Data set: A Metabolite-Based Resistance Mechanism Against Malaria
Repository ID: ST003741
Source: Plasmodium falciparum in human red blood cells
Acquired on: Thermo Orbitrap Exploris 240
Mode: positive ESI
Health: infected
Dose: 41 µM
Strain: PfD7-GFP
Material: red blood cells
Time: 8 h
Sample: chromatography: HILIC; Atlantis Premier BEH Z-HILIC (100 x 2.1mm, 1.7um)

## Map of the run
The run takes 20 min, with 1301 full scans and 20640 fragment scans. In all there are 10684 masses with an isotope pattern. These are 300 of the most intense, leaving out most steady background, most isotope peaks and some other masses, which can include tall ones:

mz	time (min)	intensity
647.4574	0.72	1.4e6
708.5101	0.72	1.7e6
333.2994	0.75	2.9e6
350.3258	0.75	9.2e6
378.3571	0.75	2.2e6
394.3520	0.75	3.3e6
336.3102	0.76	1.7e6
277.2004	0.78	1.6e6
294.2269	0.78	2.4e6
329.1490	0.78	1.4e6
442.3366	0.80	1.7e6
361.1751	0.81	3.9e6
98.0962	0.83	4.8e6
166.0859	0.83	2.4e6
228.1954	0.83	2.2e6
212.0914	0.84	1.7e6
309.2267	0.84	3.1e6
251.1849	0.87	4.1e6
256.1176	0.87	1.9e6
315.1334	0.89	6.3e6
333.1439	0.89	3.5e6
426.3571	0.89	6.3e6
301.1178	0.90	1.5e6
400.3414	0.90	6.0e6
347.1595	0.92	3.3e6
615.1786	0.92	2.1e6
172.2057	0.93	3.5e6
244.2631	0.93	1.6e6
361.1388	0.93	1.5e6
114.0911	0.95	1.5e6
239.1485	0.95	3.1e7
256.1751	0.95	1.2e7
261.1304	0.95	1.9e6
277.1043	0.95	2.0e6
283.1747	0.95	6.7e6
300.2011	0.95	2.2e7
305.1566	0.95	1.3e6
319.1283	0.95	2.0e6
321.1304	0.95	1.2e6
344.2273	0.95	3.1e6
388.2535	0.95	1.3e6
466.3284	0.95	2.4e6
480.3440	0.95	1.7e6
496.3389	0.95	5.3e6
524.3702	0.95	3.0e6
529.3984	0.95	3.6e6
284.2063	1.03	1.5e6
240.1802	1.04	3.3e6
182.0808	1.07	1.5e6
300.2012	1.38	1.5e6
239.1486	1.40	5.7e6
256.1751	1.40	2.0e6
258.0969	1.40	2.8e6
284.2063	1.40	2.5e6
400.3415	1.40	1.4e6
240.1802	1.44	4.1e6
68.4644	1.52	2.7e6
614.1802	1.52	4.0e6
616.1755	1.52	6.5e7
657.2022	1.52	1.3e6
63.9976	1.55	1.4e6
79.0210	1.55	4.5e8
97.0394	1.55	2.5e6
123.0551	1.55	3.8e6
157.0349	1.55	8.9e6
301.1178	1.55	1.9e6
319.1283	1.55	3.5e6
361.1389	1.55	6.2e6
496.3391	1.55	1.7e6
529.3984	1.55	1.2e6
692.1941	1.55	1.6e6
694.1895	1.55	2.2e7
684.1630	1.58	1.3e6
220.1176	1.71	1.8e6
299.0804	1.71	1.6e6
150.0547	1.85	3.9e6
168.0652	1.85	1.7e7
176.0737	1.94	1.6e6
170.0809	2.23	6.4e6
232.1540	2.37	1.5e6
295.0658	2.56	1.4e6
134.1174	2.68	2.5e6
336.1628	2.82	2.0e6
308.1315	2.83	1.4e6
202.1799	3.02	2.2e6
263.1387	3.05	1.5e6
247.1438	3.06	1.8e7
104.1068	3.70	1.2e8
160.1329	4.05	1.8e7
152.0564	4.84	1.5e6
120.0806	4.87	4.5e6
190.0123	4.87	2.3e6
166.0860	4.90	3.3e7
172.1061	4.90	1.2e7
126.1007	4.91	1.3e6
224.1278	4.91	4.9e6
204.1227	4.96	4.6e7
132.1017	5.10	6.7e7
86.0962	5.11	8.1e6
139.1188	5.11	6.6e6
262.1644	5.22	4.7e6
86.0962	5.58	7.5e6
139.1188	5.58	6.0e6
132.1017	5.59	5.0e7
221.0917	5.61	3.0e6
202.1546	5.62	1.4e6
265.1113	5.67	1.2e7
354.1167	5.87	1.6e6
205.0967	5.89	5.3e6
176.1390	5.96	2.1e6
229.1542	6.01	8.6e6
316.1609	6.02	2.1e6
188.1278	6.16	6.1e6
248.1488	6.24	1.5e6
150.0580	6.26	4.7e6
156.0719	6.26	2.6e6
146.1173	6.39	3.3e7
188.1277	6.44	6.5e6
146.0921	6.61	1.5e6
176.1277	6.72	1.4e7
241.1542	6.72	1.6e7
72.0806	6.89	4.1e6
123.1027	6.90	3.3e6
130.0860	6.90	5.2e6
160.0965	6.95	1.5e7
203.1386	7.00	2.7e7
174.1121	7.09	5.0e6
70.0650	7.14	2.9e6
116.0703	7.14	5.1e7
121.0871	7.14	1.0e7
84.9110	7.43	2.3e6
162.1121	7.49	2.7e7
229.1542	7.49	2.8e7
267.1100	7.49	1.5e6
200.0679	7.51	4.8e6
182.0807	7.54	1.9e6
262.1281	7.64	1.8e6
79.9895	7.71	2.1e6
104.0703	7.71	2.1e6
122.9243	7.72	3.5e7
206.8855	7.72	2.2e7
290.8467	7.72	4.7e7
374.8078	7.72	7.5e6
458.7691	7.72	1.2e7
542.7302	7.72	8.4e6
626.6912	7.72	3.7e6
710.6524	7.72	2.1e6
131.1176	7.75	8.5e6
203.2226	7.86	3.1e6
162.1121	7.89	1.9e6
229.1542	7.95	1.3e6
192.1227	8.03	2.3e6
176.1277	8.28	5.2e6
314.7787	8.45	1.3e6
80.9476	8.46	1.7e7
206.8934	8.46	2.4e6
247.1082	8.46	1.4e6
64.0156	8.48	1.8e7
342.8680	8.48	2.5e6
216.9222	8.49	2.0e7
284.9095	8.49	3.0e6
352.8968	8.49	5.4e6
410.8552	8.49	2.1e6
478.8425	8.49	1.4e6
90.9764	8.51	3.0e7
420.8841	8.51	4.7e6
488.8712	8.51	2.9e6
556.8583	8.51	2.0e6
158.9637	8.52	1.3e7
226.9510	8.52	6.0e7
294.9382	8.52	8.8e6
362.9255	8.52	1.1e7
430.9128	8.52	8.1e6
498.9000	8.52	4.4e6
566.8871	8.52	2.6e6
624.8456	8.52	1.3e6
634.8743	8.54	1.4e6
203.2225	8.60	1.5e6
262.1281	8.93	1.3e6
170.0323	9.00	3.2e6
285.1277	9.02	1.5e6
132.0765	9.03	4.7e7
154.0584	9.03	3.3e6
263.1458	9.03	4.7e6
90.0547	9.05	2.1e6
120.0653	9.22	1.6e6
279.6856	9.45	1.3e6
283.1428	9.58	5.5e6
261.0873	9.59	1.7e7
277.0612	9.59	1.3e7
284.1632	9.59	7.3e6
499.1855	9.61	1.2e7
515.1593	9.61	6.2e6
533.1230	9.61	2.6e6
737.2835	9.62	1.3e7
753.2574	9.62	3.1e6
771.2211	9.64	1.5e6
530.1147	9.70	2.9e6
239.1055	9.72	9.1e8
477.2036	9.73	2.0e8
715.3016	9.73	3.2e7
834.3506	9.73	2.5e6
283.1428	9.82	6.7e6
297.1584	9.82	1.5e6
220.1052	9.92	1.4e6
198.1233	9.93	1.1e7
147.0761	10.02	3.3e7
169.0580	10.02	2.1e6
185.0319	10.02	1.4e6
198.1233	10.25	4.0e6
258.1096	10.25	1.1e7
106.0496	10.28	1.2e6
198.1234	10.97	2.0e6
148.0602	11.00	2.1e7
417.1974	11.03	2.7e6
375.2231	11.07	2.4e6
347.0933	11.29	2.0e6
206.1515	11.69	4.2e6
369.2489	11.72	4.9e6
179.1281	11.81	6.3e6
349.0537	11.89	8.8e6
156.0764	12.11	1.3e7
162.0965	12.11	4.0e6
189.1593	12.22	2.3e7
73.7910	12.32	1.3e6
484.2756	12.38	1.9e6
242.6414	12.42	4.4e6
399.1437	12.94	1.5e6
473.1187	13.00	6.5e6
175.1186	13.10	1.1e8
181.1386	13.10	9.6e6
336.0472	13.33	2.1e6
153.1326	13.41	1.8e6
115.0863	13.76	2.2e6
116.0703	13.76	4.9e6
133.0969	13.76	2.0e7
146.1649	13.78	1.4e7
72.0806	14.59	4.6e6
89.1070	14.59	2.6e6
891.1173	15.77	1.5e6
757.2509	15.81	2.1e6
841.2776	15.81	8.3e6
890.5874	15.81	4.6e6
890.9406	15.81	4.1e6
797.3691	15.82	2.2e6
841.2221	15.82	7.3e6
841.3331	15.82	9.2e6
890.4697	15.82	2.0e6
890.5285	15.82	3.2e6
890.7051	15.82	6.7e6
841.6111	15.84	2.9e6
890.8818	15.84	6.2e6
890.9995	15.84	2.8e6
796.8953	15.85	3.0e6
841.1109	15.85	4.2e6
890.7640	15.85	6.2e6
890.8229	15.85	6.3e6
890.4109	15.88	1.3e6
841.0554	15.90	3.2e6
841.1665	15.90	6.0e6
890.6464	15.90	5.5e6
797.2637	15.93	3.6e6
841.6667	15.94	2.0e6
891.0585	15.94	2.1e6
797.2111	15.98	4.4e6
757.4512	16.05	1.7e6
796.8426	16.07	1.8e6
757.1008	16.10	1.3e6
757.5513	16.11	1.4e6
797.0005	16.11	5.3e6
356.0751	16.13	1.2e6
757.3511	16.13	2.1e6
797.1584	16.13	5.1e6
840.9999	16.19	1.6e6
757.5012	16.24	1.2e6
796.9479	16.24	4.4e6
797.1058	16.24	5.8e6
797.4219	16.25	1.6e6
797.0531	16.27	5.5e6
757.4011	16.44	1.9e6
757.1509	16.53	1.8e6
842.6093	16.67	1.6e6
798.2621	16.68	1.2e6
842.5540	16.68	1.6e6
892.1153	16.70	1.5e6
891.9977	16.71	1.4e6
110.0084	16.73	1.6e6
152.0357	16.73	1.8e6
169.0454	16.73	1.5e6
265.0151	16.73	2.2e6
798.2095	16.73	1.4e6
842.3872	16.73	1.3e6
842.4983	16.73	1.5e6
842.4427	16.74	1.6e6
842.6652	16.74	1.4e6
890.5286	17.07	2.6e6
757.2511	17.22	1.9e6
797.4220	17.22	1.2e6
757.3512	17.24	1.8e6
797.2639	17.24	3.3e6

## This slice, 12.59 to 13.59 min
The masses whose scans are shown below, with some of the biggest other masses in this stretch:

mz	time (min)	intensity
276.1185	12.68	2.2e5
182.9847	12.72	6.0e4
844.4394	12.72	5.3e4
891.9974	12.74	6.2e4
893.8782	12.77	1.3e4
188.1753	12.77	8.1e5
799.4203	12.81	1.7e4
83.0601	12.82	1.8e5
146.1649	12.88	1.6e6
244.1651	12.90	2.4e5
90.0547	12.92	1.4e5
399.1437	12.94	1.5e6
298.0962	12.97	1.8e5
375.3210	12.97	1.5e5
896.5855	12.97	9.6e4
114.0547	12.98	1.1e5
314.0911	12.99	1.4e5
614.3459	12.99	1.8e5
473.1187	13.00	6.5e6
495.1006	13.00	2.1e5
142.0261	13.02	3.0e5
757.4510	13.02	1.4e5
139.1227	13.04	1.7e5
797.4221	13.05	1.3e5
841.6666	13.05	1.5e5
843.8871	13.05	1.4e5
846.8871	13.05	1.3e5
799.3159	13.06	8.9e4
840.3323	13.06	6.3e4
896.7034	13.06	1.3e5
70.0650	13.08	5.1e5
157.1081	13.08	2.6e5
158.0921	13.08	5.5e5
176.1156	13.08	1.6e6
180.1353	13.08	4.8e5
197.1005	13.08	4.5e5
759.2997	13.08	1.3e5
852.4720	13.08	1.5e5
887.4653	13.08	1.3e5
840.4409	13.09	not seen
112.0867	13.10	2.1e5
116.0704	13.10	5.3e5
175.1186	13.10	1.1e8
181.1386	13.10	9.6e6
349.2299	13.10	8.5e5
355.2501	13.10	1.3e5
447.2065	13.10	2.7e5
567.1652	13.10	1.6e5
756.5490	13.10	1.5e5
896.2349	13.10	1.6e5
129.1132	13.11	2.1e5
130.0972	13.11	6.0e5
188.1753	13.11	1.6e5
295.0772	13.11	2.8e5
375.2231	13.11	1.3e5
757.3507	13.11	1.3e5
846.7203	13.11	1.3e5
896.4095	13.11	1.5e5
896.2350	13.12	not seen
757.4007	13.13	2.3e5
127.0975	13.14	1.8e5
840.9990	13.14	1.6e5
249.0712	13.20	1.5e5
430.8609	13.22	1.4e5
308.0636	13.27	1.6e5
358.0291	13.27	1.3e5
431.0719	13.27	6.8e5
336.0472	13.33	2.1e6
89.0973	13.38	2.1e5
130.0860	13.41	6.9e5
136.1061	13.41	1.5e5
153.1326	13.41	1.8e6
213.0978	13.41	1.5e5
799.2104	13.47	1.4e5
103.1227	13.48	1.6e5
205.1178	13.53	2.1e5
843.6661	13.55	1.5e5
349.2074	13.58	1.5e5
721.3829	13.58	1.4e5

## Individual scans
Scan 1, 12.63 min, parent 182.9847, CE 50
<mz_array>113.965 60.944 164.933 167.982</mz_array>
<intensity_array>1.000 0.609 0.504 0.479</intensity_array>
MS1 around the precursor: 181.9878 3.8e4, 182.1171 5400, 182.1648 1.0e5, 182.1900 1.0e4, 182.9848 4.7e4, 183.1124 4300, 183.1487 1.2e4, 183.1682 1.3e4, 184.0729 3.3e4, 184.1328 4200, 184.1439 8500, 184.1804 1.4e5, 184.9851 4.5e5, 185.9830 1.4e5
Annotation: Likely inorganic or metal-containing ion. Estimated probability 0.65.

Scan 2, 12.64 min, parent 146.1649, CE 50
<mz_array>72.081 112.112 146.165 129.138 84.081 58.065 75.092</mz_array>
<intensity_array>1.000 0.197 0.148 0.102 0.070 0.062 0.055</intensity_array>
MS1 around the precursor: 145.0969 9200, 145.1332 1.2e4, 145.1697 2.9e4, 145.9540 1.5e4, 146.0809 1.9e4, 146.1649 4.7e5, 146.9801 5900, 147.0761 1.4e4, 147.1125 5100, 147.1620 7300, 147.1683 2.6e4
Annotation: C7H19N3, seen as [M+H]+. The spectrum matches spermidine, NCCCCNCCCN (MSI level 2).
Peaks:
58.065 = C3H8N+ loss of C4H12N2
72.081 = C4H10N+ (piece *CCCCN)
75.092 = C3H11N2+ loss of C4H9N
129.138 = C7H17N2+ loss of NH3
146.165 = precursor

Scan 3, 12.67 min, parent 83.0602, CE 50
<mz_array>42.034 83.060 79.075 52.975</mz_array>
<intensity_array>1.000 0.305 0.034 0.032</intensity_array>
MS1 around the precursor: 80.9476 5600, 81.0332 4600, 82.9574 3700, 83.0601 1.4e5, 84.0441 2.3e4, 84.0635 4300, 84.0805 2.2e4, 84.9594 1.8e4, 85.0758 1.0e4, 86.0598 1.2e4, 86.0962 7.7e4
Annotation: Ion formula C4H7N2+; adduct and structure open. Estimated probability 1.00.
Peaks:
42.034 = C2H4N+ loss of C2H3N
83.060 = precursor

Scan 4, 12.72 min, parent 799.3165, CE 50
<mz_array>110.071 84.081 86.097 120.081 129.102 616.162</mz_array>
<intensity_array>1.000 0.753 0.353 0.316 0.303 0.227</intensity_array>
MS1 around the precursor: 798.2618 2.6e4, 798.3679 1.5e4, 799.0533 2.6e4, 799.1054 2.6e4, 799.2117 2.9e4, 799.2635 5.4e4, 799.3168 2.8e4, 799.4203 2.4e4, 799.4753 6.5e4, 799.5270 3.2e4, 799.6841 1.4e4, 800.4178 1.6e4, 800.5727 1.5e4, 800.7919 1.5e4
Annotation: Fragments with one fitting formula: 129.102 C6H13N2O+, 120.081 C8H10N+, 110.071 C5H8N3+, 86.097 C5H12N+, 84.081 C5H10N+. The spectrum may be mixed.

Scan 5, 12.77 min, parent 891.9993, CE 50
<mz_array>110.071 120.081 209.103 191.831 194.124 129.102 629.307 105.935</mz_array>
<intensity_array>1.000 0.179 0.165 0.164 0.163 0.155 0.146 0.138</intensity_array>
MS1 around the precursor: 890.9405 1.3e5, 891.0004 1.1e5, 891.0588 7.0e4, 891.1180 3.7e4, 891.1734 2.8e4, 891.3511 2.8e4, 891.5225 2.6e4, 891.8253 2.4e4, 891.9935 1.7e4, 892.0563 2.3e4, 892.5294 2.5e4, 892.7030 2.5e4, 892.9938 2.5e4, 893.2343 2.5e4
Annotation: Fragments with one fitting formula: 129.102 C6H13N2O+, 120.081 C8H10N+, 110.071 C5H8N3+. The spectrum may be mixed.

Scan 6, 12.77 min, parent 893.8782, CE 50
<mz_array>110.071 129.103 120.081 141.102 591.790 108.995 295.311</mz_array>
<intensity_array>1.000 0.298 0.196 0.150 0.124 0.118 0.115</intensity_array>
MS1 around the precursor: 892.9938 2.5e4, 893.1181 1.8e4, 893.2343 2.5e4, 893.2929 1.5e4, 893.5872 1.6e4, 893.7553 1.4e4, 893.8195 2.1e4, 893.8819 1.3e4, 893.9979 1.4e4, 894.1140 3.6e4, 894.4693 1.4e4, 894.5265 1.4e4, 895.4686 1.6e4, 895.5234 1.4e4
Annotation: Fragments with one fitting formula: 141.102 C7H13N2O+, 120.081 C8H10N+, 110.071 C5H8N3+. The spectrum may be mixed.

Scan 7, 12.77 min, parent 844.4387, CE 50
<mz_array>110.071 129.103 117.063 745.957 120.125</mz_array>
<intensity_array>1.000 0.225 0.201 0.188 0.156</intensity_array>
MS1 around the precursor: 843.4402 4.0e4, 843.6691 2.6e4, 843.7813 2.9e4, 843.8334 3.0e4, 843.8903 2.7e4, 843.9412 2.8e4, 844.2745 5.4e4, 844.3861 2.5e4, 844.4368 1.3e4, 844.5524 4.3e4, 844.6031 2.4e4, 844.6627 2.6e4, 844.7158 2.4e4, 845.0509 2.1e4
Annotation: Best ion formula, uncertain: C37H58N13O10+. A better scan would help confirm this. Estimated probability 0.70. The spectrum may be mixed.
Peaks:
110.071 = C5H8N3+
129.103 = C6H13N2O+

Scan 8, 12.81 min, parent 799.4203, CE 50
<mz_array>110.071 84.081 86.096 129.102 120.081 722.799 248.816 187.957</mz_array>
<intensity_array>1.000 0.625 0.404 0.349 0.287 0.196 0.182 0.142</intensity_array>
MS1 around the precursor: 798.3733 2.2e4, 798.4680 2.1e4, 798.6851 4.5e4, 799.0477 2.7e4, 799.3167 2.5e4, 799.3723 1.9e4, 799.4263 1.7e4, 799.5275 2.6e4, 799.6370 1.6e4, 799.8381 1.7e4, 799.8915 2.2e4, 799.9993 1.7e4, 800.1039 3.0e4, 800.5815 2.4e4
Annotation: Fragments with one fitting formula: 129.102 C6H13N2O+, 120.081 C8H10N+, 110.071 C5H8N3+, 86.096 C5H12N+, 84.081 C5H10N+. The spectrum may be mixed.

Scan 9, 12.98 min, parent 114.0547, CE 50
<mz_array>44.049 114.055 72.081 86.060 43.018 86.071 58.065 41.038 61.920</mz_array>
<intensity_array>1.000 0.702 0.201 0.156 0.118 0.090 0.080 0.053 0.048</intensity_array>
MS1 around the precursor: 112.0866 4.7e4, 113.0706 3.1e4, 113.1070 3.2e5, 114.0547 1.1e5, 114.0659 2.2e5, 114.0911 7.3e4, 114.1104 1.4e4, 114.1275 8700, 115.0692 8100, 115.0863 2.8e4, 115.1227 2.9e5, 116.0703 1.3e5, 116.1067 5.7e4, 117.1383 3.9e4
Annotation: Ion formula C5H8NO2+; adduct and structure open. Estimated probability 1.00. The spectrum may be mixed.
Peaks:
41.038 = C3H5+ loss of C2H3NO2
43.018 = C2H3O+ loss of C3H5NO
44.049 = C2H6N+ loss of C3H2O2
58.065 = C3H8N+ loss of C2O2
86.060 = C4H8NO+ loss of CO
114.055 = precursor
Candidates, with the chance of each:
N-acetylalanine, CC(=O)NC(C)C(=O)O as [M+H-H2O]+: 27%
1-methylpyrrole-2,4-diol, Cn1cc(O)cc1O as [M+H]+: 4%
none of these: 69%

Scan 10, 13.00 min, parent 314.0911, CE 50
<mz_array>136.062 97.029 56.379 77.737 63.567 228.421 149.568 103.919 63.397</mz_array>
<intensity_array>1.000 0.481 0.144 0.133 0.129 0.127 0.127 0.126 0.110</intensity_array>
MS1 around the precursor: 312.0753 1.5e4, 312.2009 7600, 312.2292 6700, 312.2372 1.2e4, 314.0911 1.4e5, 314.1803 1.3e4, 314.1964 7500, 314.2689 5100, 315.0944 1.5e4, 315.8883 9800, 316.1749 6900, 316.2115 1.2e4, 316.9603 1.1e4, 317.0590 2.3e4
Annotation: Likely formula C11H15N5O4S ([M+H]+, ion C11H16N5O4S+). Estimated probability 0.72.
Peaks:
97.029 = C5H5O2+
136.062 = C5H6N5+ loss of C6H10O4S

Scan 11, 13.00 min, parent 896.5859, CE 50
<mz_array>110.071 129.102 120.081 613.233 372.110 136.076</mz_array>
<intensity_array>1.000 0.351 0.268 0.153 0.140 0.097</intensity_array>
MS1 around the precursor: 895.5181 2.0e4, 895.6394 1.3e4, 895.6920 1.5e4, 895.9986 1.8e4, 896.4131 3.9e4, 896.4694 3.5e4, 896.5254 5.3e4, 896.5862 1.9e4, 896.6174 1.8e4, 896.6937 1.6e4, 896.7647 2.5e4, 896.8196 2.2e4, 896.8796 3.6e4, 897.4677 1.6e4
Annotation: Fragments with one fitting formula: 129.102 C6H13N2O+, 110.071 C5H8N3+. The spectrum may be mixed.

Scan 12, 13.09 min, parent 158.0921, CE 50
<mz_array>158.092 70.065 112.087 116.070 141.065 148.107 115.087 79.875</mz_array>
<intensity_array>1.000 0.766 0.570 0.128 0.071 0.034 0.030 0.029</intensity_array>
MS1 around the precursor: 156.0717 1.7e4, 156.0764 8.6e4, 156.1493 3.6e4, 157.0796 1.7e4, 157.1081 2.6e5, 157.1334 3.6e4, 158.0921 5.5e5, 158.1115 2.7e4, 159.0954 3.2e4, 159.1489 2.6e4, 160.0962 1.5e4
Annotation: Likely formula C6H11N3O2 ([M+H]+, ion C6H12N3O2+). Estimated probability 0.97.
Peaks:
70.065 = C4H8N+ loss of C2H4N2O2
112.087 = C5H10N3+ loss of CH2O2
116.070 = C5H10NO2+ loss of CH2N2
141.065 = C6H9N2O2+ loss of NH3
158.092 = precursor
Candidates for C6H11N3O2 [M+H]+, with the chance of each:
2-amino-5-(cyanoamino)pentanoic acid, N#CNCCCC(N)C(=O)O: 30%
NC1=NCCCC(C(=O)O)N1: 23%
2-amino-2-(propyliminomethylimino)acetic acid, CCCN=CN=C(N)C(=O)O: 4%
none of these: 43%

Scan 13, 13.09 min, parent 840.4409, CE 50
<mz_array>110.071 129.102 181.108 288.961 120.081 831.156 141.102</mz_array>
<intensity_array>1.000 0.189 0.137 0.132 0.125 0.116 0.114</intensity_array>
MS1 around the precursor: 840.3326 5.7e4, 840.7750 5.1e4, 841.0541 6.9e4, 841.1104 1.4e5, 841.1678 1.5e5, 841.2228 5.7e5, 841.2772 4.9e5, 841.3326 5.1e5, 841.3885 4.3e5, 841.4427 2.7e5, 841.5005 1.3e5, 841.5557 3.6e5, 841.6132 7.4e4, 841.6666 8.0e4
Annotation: Fragments with one fitting formula: 141.102 C7H13N2O+, 129.102 C6H13N2O+, 120.081 C8H10N+, 110.071 C5H8N3+.

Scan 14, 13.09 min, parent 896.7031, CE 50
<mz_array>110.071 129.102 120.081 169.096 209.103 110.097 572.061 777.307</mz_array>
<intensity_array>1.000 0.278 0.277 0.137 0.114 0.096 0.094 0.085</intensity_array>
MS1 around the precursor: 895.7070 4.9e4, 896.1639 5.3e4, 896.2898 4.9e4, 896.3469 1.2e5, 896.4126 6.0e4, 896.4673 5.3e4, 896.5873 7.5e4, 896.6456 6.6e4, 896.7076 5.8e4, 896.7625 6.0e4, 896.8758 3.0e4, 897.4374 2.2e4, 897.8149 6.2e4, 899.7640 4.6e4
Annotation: Fragments with one fitting formula: 129.102 C6H13N2O+, 120.081 C8H10N+, 110.097 C7H12N+, 110.071 C5H8N3+. The spectrum may be mixed.

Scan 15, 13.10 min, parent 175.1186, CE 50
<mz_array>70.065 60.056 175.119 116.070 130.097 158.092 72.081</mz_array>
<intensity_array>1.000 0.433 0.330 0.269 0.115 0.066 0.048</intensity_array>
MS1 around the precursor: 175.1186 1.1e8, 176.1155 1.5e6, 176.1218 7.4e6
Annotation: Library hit: Arginine; C6H14N4O2; [M+H]+; N=C(N)NCCCC(N)C(=O)O.
Peaks:
70.065 = C4H8N+ loss of C2H7N3O2
72.081 = C4H10N+ loss of C2H5N3O2
116.070 = C5H10NO2+ (piece *CCCC(N)C(=O)O)
130.097 = C5H12N3O+ loss of CH3NO
158.092 = C6H12N3O2+ loss of NH3
175.119 = precursor

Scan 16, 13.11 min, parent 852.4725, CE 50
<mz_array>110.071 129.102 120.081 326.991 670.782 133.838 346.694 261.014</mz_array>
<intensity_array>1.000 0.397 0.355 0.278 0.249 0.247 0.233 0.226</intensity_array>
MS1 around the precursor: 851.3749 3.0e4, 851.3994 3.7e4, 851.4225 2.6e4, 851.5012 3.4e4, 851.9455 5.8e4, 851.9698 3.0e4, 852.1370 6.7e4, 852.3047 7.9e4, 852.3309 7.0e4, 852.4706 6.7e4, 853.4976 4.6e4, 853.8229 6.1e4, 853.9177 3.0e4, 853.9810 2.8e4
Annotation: Fragments with one fitting formula: 129.102 C6H13N2O+, 120.081 C8H10N+, 110.071 C5H8N3+. The spectrum may be mixed.

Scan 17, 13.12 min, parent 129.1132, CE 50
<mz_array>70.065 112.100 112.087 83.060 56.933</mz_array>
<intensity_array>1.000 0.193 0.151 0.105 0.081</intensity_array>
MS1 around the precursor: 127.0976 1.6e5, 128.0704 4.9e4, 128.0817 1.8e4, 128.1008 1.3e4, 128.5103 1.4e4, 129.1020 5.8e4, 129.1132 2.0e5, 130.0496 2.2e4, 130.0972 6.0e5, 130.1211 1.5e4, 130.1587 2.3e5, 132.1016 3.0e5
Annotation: Likely formula C5H12N4 ([M+H]+, ion C5H13N4+). Estimated probability 0.86.
Peaks:
70.065 = C4H8N+ loss of CH5N3
83.060 = C4H7N2+ loss of CH6N2
112.087 = C5H10N3+ loss of NH3
Candidates for C5H12N4 [M+H]+, with the chance of each:
N=CCCCNC(=N)N (in silico): 14%
N=C(N)NCCN1CC1 (in silico): 3%
none of these: 83%

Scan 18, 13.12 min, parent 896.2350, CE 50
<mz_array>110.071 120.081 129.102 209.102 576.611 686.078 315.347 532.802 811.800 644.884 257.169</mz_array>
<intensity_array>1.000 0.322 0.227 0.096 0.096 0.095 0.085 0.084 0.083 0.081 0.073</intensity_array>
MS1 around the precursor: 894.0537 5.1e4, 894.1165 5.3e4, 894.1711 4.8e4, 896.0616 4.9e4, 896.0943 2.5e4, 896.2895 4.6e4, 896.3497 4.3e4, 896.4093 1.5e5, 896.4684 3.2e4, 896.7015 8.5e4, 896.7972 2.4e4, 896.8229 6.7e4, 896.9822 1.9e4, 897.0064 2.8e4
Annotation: Fragments with one fitting formula: 129.102 C6H13N2O+, 120.081 C8H10N+, 110.071 C5H8N3+.

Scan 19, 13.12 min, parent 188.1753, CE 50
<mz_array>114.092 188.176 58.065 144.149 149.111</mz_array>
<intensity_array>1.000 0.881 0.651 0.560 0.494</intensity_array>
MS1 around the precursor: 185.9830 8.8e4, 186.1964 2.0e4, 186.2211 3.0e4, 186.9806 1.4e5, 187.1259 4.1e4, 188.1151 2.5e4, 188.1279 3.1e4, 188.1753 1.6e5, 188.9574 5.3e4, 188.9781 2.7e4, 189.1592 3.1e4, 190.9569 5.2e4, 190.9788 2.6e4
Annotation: Likely formula C9H21N3O ([M+H]+, ion C9H22N3O+). Estimated probability 0.87.
Peaks:
58.065 = C3H8N+ loss of C6H14N2O
114.092 = C6H12NO+ loss of C3H10N2
144.149 = C7H18N3+ loss of C2H4O
188.176 = precursor
Candidates for C9H21N3O [M+H]+, with the chance of each:
CCC1NC(CC)NC(C(C)O)N1 (in silico): 7%
N8-Acetylspermidine, CC(=O)NCCCCNCCCN: 5%
none of these: 88%

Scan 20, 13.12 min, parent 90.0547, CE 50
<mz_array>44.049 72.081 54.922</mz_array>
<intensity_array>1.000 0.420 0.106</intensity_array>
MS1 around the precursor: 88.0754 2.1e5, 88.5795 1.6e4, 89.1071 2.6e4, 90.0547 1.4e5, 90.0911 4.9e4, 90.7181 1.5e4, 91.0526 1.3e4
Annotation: Likely formula C3H7NO2 ([M+H]+, ion C3H8NO2+). Estimated probability 0.83.
Peaks:
44.049 = C2H6N+ loss of CH2O2
Candidates for C3H7NO2 [M+H]+, with the chance of each:
Alanine, CC(N)C(=O)O: 14%
Sarcosine, CNCC(=O)O: 4%
beta-Alanine, NCCC(=O)O: 3%
none of these: 79%

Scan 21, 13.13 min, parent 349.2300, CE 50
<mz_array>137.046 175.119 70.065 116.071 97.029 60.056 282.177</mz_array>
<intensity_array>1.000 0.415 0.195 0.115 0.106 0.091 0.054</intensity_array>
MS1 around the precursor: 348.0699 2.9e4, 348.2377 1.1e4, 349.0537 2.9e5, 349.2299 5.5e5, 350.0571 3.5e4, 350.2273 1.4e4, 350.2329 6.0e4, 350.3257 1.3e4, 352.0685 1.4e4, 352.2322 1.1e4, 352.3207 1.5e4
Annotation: Elutes with scan 15, and the two masses fit one molecule, C6H14N4O2, as [M+H]+ there and [2M+H]+ here. So this ion is probably C12H29N8O4+.
Peaks:
70.065 = C4H8N+
97.029 = C5H5O2+
116.071 = C5H10NO2+
137.046 = C5H5N4O+
175.119 = C6H15N4O2+ loss of C6H14N4O2

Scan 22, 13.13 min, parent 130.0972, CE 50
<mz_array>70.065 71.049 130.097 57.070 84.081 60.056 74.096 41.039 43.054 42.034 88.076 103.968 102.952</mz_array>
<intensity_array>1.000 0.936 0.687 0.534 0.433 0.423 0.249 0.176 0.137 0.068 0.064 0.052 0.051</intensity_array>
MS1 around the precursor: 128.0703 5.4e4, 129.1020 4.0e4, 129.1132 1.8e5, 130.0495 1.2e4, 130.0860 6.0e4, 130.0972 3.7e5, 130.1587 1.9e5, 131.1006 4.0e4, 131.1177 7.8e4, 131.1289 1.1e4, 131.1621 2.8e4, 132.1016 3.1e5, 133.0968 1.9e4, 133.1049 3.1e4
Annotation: Comes out with scan 15, which has this ion among its fragments, so it may be a piece formed before the scan. From this scan alone: Ion formula C5H12N3O+; adduct and structure open. Possibly formed in the source. Estimated probability 0.99.
Peaks:
41.039 = C3H5+ loss of C2H7N3O
42.034 = C2H4N+ loss of C3H8N2O
43.054 = C3H7+ loss of C2H5N3O
57.070 = C4H9+ loss of CH3N3O
70.065 = C4H8N+ loss of CH4N2O
71.049 = C4H7O+ loss of CH5N3
74.096 = C4H12N+ loss of CN2O
88.076 = C4H10NO+ loss of CH2N2
130.097 = precursor

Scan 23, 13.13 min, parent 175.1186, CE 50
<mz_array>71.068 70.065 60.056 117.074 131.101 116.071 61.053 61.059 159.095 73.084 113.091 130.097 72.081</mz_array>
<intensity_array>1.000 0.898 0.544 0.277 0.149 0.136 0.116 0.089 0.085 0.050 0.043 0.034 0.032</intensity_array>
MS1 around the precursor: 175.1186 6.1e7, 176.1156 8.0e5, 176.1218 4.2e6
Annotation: Ion formula C6H15N4O2+; adduct and structure open. Estimated probability 1.00. Likely class: Carboxylic acids and derivatives.
Peaks:
70.065 = C4H8N+ loss of C2H7N3O2
116.071 = C5H10NO2+ loss of CH5N3

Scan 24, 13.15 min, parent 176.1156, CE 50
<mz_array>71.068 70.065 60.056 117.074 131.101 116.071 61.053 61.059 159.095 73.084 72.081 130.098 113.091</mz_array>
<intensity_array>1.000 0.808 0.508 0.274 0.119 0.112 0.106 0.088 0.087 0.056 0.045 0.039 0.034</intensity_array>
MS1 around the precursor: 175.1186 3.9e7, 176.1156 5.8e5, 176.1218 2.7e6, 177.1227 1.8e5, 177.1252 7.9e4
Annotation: Fragments with one fitting formula: 116.071 C5H10NO2+, 70.065 C4H8N+. The spectrum may be mixed.

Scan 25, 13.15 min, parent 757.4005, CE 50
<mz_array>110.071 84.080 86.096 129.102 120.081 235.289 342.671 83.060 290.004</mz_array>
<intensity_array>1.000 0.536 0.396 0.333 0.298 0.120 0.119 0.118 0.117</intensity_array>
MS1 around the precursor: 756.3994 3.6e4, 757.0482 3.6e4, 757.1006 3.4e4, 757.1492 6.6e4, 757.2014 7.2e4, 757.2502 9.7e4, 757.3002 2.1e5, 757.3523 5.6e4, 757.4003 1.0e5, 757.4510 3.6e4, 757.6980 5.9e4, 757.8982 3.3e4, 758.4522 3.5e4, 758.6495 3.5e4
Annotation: Fragments with one fitting formula: 129.102 C6H13N2O+, 120.081 C8H10N+, 110.071 C5H8N3+, 86.096 C5H12N+, 84.080 C5H10N+, 83.060 C4H7N2+. The spectrum may be mixed.

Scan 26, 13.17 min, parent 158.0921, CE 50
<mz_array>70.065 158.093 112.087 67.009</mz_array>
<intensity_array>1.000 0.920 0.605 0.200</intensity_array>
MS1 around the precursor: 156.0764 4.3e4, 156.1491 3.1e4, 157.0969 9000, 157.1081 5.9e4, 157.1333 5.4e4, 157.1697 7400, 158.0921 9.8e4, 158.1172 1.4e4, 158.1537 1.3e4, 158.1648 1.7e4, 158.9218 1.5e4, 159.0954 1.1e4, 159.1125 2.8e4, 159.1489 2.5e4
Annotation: Comes out with scan 15, and the two masses fit one molecule, C6H14N4O2, as [M+H]+ there and [M+H-NH3]+ here. So this ion is probably C6H12N3O2+.
Peaks:
70.065 = C4H8N+ loss of C2H4N2O2
112.087 = C5H10N3+ loss of CH2O2
158.093 = precursor

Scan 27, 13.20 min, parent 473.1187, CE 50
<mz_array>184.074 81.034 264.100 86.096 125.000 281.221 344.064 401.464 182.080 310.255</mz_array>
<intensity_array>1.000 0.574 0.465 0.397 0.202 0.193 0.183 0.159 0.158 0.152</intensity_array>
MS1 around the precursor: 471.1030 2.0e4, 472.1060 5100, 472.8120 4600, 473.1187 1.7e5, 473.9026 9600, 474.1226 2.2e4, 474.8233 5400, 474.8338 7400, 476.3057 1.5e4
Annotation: Likely formula C14H26N4O10P2 ([M+H]+, ion C14H27N4O10P2+). Estimated probability 0.76. Likely class: Organooxygen compounds.
Peaks:
81.034 = C5H5O+
86.096 = C5H12N+
182.080 = C7H10N4O2+•
264.100 = C10H19NO5P+
344.064 = C12H15N3O7P+
Candidates for C14H26N4O10P2 [M+H]+, with the chance of each:
C[N+](C)(C)CCOP(=O)(O)OP(=O)([O-])OCC1OC(n2ccc(N)nc2=O)CC1O: 31%
none of these: 69%

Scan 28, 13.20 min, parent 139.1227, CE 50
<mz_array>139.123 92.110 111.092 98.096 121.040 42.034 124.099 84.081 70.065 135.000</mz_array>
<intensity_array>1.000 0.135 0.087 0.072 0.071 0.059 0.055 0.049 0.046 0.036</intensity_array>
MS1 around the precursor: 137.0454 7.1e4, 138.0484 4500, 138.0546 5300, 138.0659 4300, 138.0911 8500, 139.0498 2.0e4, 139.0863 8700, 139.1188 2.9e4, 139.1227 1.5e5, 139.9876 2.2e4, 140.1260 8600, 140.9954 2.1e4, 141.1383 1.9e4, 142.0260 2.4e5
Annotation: Ion formula C8H15N2+; adduct and structure open. Estimated probability 1.00.
Peaks:
42.034 = C2H4N+ loss of C6H11N
70.065 = C4H8N+ loss of C4H7N
84.081 = C5H10N+ loss of C3H5N
98.096 = C6H12N+ loss of C2H3N
111.092 = C6H11N2+ loss of C2H4
139.123 = precursor

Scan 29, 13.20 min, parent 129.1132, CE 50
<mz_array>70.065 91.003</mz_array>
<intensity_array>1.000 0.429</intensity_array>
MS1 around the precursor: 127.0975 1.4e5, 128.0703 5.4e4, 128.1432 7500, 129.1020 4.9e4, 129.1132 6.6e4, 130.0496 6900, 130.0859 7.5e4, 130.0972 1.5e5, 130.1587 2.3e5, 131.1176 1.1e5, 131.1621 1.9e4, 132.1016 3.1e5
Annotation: Likely formula C5H12N4 ([M+H]+, ion C5H13N4+). A better scan would help confirm this. Estimated probability 0.80.
Peaks:
70.065 = C4H8N+ loss of CH5N3
Candidates for C5H12N4 [M+H]+, with the chance of each:
N=CCCCNC(=N)N (in silico): 12%
N=C(N)NCCN1CC1 (in silico): 3%
none of these: 85%

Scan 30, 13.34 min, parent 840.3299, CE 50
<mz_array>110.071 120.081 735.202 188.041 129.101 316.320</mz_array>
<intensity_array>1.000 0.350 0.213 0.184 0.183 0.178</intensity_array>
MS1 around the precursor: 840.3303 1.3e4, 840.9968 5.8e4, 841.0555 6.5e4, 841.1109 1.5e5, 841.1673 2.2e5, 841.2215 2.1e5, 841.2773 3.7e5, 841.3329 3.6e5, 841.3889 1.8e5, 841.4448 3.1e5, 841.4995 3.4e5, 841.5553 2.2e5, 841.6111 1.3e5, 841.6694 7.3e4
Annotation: Fragments with one fitting formula: 120.081 C8H10N+, 110.071 C5H8N3+. The spectrum may be mixed.

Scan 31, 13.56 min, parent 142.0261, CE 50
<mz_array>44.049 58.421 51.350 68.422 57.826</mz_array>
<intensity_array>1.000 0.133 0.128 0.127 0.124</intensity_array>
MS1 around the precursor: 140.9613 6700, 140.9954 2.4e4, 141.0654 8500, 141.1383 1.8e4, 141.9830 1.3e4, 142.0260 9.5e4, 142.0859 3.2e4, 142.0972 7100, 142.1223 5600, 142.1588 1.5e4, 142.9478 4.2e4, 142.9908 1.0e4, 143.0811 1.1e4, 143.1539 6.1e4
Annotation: [M+H]+ of C2H8NO4P, probably Ethanolamine phosphate, NCCOP(=O)(O)O. Estimated probability 0.71. Likely class: Organic phosphoric acids and derivatives. A better scan would help confirm this.
Peaks:
44.049 = C2H6N+ loss of H3PO4
Candidates for C2H8NO4P [M+H]+, with the chance of each:
Ethanolamine phosphate, NCCOP(=O)(O)O: 71%
none of these: 29%

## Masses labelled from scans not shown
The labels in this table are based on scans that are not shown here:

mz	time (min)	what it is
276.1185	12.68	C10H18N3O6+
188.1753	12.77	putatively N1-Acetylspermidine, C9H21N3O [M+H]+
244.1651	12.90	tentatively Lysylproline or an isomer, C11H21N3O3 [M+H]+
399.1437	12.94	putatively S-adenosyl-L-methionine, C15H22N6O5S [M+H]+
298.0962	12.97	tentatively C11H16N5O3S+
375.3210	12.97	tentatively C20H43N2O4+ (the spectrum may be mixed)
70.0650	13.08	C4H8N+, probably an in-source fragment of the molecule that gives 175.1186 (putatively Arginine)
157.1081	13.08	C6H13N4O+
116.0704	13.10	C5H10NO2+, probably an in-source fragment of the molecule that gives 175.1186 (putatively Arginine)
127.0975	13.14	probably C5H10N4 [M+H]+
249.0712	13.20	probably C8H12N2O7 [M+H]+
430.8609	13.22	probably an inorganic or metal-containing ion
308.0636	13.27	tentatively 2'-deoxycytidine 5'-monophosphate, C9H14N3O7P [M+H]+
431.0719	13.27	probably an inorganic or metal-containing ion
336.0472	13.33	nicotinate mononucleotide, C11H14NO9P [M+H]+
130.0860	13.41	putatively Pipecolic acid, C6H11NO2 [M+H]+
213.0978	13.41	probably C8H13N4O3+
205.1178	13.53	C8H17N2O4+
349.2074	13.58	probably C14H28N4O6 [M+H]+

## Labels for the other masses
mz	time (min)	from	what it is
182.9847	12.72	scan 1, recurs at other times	probably an inorganic or metal-containing ion (perhaps background, or a peak's tail)
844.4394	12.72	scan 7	tentatively C37H58N13O10+ (the spectrum may be mixed)
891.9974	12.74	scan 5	unknown
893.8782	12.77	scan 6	unknown
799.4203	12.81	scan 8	unknown
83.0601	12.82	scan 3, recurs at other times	C4H7N2+ (perhaps background, or a peak's tail)
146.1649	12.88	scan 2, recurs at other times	putatively spermidine, C7H19N3 [M+H]+ (perhaps background, or a peak's tail)
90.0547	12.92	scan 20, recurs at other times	probably C3H7NO2 [M+H]+ (perhaps background, or a peak's tail)
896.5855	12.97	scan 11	unknown
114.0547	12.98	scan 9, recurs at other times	C5H8NO2+ (the spectrum may be mixed) (perhaps background, or a peak's tail)
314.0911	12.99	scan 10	probably C11H15N5O4S [M+H]+
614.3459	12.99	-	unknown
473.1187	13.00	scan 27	probably C14H26N4O10P2 [M+H]+
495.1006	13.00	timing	probably [M+Na]+ of the molecule that gives 473.1187 (C14H26N4O10P2)
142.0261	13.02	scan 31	likely Ethanolamine phosphate, C2H8NO4P [M+H]+
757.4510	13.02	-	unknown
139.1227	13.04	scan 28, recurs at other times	C8H15N2+ (perhaps background, or a peak's tail)
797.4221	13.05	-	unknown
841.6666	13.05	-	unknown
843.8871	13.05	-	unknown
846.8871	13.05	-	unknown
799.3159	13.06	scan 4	unknown
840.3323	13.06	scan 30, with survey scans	probably an isotope peak of 839.6663
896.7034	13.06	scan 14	unknown
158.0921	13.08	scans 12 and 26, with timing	probably [M+H-NH3]+ of the molecule that gives 175.1186 (putatively Arginine)
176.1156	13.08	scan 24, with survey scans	probably an isotope peak of 175.1186
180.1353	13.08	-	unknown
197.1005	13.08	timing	probably [M+Na]+ of the molecule that gives 175.1186 (putatively Arginine)
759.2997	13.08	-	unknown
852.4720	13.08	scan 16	unknown
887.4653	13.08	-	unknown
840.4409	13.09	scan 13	unknown
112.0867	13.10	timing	probably [M+H-NH3]+ of the molecule that gives 129.1132 (C5H12N4)
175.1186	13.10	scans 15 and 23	putatively Arginine, C6H14N4O2 [M+H]+
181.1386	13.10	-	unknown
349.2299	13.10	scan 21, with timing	probably [2M+H]+ of the molecule that gives 175.1186 (putatively Arginine)
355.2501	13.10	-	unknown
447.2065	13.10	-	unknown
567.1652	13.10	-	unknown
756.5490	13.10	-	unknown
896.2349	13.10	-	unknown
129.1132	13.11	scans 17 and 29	probably C5H12N4 [M+H]+
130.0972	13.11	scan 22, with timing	C5H12N3O+, probably an in-source fragment of the molecule that gives 175.1186 (putatively Arginine)
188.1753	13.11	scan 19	probably C9H21N3O [M+H]+
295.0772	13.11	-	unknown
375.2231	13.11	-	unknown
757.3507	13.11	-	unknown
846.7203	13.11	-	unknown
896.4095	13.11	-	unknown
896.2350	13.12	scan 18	unknown
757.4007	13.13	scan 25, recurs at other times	unknown (perhaps background, or a peak's tail)
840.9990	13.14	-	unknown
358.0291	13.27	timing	probably [M+Na]+ of the molecule that gives 336.0472 (nicotinate mononucleotide)
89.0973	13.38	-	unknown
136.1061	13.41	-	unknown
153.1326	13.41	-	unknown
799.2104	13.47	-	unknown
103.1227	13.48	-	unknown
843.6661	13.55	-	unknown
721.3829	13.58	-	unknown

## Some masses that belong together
- At 13.00 min, 2 masses probably come from one molecule, C14H26N4O10P2: 473.1187 [M+H]+ and 495.1006 [M+Na]+.
- At 13.10 min, 7 masses probably come from one molecule, putatively Arginine (C6H14N4O2): 175.1186 [M+H]+, 197.1005 [M+Na]+, 349.2299 [2M+H]+, 158.0921 [M+H-NH3]+, 70.0650 fragment, 116.0704 fragment and 130.0972 fragment.
- At 13.11 min, 2 masses probably come from one molecule, C5H12N4: 129.1132 [M+H]+ and 112.0867 [M+H-NH3]+.
- At 13.33 min, 2 masses probably come from one molecule, nicotinate mononucleotide (C11H14NO9P): 336.0472 [M+H]+ and 358.0291 [M+Na]+.